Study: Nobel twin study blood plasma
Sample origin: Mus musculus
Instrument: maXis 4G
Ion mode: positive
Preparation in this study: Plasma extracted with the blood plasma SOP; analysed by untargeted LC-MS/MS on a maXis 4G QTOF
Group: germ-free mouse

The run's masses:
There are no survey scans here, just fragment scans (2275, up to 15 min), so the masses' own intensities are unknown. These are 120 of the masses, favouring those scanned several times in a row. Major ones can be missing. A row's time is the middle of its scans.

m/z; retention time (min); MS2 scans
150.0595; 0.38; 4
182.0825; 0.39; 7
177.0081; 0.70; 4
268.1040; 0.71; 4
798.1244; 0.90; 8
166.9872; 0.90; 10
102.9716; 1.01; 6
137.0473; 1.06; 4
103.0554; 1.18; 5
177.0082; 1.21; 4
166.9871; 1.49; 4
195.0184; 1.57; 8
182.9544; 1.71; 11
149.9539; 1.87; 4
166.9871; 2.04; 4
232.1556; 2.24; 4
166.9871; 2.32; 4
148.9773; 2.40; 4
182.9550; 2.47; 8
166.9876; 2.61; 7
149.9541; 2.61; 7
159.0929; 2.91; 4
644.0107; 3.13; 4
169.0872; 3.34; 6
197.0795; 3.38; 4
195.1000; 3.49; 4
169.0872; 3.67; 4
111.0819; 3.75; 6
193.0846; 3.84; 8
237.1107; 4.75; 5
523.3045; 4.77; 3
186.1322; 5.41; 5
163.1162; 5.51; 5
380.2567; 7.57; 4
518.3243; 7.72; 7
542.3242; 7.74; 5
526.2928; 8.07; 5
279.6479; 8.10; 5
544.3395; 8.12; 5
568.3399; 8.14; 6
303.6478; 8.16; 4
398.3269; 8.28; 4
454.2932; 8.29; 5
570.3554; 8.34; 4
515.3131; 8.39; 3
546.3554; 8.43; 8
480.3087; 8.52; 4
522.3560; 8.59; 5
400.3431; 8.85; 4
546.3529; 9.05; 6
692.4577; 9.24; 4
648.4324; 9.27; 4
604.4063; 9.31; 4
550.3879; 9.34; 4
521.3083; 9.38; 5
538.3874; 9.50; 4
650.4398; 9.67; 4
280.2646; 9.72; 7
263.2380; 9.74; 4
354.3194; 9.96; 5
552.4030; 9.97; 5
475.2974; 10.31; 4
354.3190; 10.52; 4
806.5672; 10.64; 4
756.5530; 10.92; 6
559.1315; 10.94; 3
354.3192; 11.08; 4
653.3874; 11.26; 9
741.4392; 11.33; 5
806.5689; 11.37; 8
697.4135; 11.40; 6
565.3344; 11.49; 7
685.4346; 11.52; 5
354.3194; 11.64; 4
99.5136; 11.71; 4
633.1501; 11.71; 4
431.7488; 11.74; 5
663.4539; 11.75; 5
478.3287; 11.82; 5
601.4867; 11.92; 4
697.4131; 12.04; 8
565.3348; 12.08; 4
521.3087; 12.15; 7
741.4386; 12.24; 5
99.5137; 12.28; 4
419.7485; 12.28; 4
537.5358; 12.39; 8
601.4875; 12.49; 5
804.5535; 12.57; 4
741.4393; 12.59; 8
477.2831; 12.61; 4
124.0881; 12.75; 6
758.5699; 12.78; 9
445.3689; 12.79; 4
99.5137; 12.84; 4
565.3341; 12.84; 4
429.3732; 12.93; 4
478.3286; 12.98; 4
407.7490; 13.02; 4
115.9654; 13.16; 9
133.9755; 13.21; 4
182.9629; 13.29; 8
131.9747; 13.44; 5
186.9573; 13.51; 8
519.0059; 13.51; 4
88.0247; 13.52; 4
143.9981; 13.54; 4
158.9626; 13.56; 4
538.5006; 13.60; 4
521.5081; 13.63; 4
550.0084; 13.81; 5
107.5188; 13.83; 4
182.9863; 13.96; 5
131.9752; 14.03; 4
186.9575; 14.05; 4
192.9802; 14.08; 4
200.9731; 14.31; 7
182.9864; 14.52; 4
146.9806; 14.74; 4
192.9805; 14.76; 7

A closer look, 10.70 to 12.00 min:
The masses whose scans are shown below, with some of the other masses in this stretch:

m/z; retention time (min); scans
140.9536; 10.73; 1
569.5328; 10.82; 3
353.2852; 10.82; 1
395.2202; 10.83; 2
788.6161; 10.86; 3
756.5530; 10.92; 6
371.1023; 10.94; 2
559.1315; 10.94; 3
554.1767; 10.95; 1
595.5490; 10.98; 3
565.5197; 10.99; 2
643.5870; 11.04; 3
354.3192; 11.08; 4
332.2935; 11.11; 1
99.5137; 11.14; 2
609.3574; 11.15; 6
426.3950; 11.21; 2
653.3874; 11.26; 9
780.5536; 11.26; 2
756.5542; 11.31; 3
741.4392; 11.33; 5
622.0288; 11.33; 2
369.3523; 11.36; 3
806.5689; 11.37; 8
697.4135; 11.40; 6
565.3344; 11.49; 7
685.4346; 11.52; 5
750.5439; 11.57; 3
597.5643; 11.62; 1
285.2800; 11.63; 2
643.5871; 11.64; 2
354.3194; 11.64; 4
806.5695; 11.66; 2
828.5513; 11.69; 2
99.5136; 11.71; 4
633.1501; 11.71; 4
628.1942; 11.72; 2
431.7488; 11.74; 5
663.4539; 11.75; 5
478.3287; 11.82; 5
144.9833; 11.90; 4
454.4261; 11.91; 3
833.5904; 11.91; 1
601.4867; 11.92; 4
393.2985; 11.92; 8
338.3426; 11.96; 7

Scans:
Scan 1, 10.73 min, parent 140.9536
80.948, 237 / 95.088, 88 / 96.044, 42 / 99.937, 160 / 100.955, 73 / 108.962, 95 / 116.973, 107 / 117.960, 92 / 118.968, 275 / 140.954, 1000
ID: Reads as inorganic or metal-containing ion. Estimated probability 0.65.

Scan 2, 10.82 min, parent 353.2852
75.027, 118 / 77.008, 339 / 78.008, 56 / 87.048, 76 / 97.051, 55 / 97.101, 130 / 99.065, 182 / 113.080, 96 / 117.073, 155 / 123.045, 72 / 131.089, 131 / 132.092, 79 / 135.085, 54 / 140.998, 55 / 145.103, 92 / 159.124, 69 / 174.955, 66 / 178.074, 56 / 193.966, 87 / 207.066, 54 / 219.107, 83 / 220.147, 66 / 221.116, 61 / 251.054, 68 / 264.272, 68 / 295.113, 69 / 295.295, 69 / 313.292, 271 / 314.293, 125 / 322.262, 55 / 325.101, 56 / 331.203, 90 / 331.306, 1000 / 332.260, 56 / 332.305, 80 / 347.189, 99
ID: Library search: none. No confident formula.

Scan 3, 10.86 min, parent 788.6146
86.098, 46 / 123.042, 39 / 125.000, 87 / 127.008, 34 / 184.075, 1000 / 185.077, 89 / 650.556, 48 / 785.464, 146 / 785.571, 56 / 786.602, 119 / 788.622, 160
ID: Assigned product ions: 184.075 C12H10NO+, 125.000 C2H6O4P+. Ion C44H87NO8P+, likely [M+H]+ of C44H86NO8P; structure open. Estimated probability 0.98. Class: Glycerophospholipids.

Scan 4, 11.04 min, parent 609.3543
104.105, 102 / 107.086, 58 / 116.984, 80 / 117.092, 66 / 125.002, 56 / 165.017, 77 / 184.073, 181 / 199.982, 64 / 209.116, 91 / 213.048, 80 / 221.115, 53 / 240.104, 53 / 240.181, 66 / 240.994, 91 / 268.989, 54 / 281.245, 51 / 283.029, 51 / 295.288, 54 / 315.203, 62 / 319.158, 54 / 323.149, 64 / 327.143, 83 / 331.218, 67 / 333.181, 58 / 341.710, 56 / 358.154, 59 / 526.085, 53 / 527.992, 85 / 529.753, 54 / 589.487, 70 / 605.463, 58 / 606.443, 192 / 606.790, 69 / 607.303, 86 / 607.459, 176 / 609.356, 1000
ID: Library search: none. No confident formula.

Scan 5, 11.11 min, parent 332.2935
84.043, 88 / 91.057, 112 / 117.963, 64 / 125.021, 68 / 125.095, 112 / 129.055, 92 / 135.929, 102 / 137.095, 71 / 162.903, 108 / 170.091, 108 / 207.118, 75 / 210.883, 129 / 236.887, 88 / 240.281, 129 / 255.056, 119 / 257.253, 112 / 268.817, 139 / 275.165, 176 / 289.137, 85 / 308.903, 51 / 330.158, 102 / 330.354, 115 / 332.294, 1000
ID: Tentative composition C20H39NNaO+. This ion alone may not settle the call.

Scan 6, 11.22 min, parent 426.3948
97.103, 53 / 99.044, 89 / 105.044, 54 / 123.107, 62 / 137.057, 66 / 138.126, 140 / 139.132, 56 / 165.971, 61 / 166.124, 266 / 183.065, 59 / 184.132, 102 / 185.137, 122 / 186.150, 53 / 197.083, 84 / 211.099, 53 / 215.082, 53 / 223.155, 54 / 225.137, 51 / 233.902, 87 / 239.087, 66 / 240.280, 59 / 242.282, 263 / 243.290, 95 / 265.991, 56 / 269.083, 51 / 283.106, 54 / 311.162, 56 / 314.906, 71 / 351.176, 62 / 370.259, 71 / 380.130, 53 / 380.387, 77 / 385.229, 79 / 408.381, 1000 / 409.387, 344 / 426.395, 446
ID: Tentative composition C26H52NO3+.

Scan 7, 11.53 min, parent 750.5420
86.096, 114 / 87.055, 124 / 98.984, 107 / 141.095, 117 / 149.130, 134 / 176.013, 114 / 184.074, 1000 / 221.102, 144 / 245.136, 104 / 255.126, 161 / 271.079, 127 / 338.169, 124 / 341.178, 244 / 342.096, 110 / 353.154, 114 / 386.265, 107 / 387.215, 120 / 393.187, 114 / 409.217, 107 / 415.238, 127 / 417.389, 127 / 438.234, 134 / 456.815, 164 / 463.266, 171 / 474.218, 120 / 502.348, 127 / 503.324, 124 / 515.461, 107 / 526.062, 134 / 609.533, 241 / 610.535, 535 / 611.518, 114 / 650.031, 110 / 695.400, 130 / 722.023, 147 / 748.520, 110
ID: Tentative composition C43H77NO7P+.

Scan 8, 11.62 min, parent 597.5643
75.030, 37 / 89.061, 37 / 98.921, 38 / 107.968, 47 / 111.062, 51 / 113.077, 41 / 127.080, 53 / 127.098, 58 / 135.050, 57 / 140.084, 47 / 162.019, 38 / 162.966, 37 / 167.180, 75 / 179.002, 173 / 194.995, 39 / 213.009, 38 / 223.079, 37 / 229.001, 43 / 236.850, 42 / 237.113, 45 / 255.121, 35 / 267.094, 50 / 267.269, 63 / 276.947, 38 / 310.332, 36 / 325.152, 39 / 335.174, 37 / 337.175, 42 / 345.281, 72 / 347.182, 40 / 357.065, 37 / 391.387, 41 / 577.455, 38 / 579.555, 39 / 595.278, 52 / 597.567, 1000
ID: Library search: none. No confident formula. Mass differences fit H2O to 579.555.

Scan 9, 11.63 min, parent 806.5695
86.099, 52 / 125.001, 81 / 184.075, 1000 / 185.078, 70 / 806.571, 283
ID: Level 3: PC 38:6 | C46H80NO8P | [M+H]+. Sum composition; the individual chains are not resolved.

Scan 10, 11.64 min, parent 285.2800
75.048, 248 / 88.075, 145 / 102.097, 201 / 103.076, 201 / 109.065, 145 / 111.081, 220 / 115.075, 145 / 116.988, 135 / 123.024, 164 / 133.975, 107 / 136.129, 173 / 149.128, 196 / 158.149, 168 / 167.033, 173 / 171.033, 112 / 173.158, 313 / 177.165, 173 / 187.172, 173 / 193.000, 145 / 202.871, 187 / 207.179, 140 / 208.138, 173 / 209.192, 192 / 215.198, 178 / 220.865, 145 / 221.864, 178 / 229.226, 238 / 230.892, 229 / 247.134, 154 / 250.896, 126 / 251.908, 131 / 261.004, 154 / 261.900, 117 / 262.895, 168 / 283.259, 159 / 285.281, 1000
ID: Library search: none. No confident formula.

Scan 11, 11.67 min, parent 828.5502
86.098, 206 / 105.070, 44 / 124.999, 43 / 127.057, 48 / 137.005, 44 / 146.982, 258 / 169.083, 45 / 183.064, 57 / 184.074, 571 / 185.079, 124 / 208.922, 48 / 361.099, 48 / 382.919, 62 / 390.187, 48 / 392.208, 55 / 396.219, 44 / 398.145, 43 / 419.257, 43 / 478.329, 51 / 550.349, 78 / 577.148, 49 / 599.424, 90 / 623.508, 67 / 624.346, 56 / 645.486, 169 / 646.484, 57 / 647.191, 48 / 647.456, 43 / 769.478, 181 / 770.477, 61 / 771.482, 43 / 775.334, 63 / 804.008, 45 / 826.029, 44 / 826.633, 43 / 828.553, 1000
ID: Appears at about the same time as scan 9, and the two masses fit one molecule, C46H80NO8P, as [M+H]+ there and [M+Na]+ here. That would make the ion C46H80NNaO8P+.

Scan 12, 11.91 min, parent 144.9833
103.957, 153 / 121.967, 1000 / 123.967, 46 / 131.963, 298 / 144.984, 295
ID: Reads as chromium adduct ion (CrC2H7NO3+). This scan alone may not settle the call. Estimated probability 0.84.

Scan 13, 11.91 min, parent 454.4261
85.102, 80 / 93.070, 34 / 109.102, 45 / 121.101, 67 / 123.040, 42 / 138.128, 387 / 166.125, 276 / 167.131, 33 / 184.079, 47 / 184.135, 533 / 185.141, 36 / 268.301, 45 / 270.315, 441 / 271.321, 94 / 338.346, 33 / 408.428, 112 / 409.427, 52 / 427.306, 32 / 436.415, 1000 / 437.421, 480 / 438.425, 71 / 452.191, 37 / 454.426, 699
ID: Tentatively 10-(octadecylamino)-10-oxodecanoic acid, CCCCCCCCCCCCCCCCCCNC(=O)CCCCCCCCC(=O)O or a related isomer (C28H55NO3, [M+H]+). Estimated probability 0.66. Class: Fatty Acyls.

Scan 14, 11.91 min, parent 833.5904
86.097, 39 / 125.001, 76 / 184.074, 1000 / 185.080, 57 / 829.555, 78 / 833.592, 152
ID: Probably PC 40:7, C48H82NO8P, as [M+H]+. What was isolated is the M+1 isotope of that ion. Estimated probability 0.81.

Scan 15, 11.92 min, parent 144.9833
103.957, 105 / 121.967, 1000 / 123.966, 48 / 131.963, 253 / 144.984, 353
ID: Reads as chromium adduct ion (CrC2H7NO3+). This scan alone may not settle the call. Estimated probability 0.78.

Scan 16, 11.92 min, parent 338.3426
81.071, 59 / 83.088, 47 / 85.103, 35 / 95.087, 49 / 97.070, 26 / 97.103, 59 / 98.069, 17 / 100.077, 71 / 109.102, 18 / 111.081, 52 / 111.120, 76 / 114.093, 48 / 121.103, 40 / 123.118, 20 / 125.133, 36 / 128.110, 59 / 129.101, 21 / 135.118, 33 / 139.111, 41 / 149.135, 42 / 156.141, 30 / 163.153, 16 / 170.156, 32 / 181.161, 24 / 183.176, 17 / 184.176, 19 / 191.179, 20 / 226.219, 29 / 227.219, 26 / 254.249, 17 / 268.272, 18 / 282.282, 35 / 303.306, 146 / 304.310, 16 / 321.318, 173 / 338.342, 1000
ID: Composition C22H44NO+; not identified further. This scan alone may not settle the call.

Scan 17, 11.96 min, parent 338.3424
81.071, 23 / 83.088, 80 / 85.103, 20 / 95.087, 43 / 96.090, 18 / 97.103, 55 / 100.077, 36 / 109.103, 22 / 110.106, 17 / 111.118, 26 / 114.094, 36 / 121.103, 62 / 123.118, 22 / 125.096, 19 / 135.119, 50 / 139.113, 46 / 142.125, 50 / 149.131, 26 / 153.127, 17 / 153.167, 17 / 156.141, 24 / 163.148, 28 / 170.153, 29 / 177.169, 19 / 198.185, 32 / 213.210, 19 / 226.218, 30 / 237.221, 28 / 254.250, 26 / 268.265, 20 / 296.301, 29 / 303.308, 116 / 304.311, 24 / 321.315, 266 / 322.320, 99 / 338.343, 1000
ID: Composition C22H44NO+; not identified further. This scan alone may not settle the call.

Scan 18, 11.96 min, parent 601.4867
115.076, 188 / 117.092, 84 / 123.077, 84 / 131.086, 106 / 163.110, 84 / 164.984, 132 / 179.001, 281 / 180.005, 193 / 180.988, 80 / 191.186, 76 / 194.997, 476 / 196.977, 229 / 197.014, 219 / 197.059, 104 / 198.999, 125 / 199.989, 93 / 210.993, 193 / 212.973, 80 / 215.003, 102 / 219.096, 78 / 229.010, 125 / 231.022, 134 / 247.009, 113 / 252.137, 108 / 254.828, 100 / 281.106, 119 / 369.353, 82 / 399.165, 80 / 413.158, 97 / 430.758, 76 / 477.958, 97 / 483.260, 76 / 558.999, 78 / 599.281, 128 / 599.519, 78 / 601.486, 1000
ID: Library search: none. No confident formula.

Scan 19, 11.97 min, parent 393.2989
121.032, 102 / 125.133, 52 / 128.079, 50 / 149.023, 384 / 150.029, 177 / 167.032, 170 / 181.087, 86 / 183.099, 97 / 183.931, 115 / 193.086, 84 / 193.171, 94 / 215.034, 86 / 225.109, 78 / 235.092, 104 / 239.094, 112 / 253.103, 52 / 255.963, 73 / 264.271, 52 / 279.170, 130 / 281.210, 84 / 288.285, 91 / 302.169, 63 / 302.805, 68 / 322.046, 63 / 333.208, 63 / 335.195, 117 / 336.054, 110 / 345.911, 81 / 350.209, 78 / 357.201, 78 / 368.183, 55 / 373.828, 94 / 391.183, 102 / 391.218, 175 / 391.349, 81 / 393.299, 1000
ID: Tentative composition C22H42NaO4+. This scan alone may not settle the call.

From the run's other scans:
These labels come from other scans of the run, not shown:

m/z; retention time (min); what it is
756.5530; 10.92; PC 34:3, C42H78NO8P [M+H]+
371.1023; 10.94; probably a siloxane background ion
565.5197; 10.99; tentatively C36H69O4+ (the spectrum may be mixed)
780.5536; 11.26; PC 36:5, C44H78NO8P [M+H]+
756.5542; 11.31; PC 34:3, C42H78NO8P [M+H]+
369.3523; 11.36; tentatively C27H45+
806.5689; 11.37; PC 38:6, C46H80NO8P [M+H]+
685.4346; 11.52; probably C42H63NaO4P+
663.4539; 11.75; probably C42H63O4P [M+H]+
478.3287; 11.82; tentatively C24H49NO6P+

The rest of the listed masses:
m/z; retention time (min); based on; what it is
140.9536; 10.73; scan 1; probably an inorganic or metal-containing ion
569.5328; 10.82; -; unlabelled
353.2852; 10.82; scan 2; unlabelled
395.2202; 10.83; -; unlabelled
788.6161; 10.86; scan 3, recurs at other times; probably C44H86NO8P [M+H]+ (perhaps background, or a peak's tail)
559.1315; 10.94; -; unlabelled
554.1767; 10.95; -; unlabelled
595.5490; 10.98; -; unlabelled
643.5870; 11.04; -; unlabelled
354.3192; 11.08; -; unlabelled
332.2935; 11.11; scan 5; tentatively C20H39NNaO+
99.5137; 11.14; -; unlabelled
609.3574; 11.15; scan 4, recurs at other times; unlabelled (perhaps background, or a peak's tail)
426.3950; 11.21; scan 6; tentatively C26H52NO3+
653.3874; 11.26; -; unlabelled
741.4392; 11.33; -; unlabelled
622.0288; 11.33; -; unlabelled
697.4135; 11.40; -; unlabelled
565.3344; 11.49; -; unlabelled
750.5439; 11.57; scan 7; tentatively C43H77NO7P+
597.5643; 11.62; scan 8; unlabelled
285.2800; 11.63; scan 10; unlabelled
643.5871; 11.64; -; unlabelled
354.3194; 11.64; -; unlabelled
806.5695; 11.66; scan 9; PC 38:6, C46H80NO8P [M+H]+
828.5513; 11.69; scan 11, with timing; probably [M+Na]+ of the molecule that gives 806.5695 (PC 38:6)
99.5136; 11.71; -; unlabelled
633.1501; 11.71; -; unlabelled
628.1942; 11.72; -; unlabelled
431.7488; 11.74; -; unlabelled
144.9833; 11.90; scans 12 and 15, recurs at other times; probably a chromium adduct ion (perhaps background, or a peak's tail)
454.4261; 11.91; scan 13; tentatively 10-(octadecylamino)-10-oxodecanoic acid or an isomer, C28H55NO3 [M+H]+, usually a lab contaminant
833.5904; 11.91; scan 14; perhaps an isotope peak of C48H83NO8P+
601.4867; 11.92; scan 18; unlabelled
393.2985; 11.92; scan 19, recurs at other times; tentatively C22H42NaO4+ (perhaps background, or a peak's tail)
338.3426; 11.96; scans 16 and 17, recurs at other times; probably C22H44NO+ (perhaps background, or a peak's tail)

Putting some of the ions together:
- At 11.66 min, 2 masses probably come from one molecule, PC 38:6 (C46H80NO8P): 806.5695 [M+H]+ and 828.5513 [M+Na]+.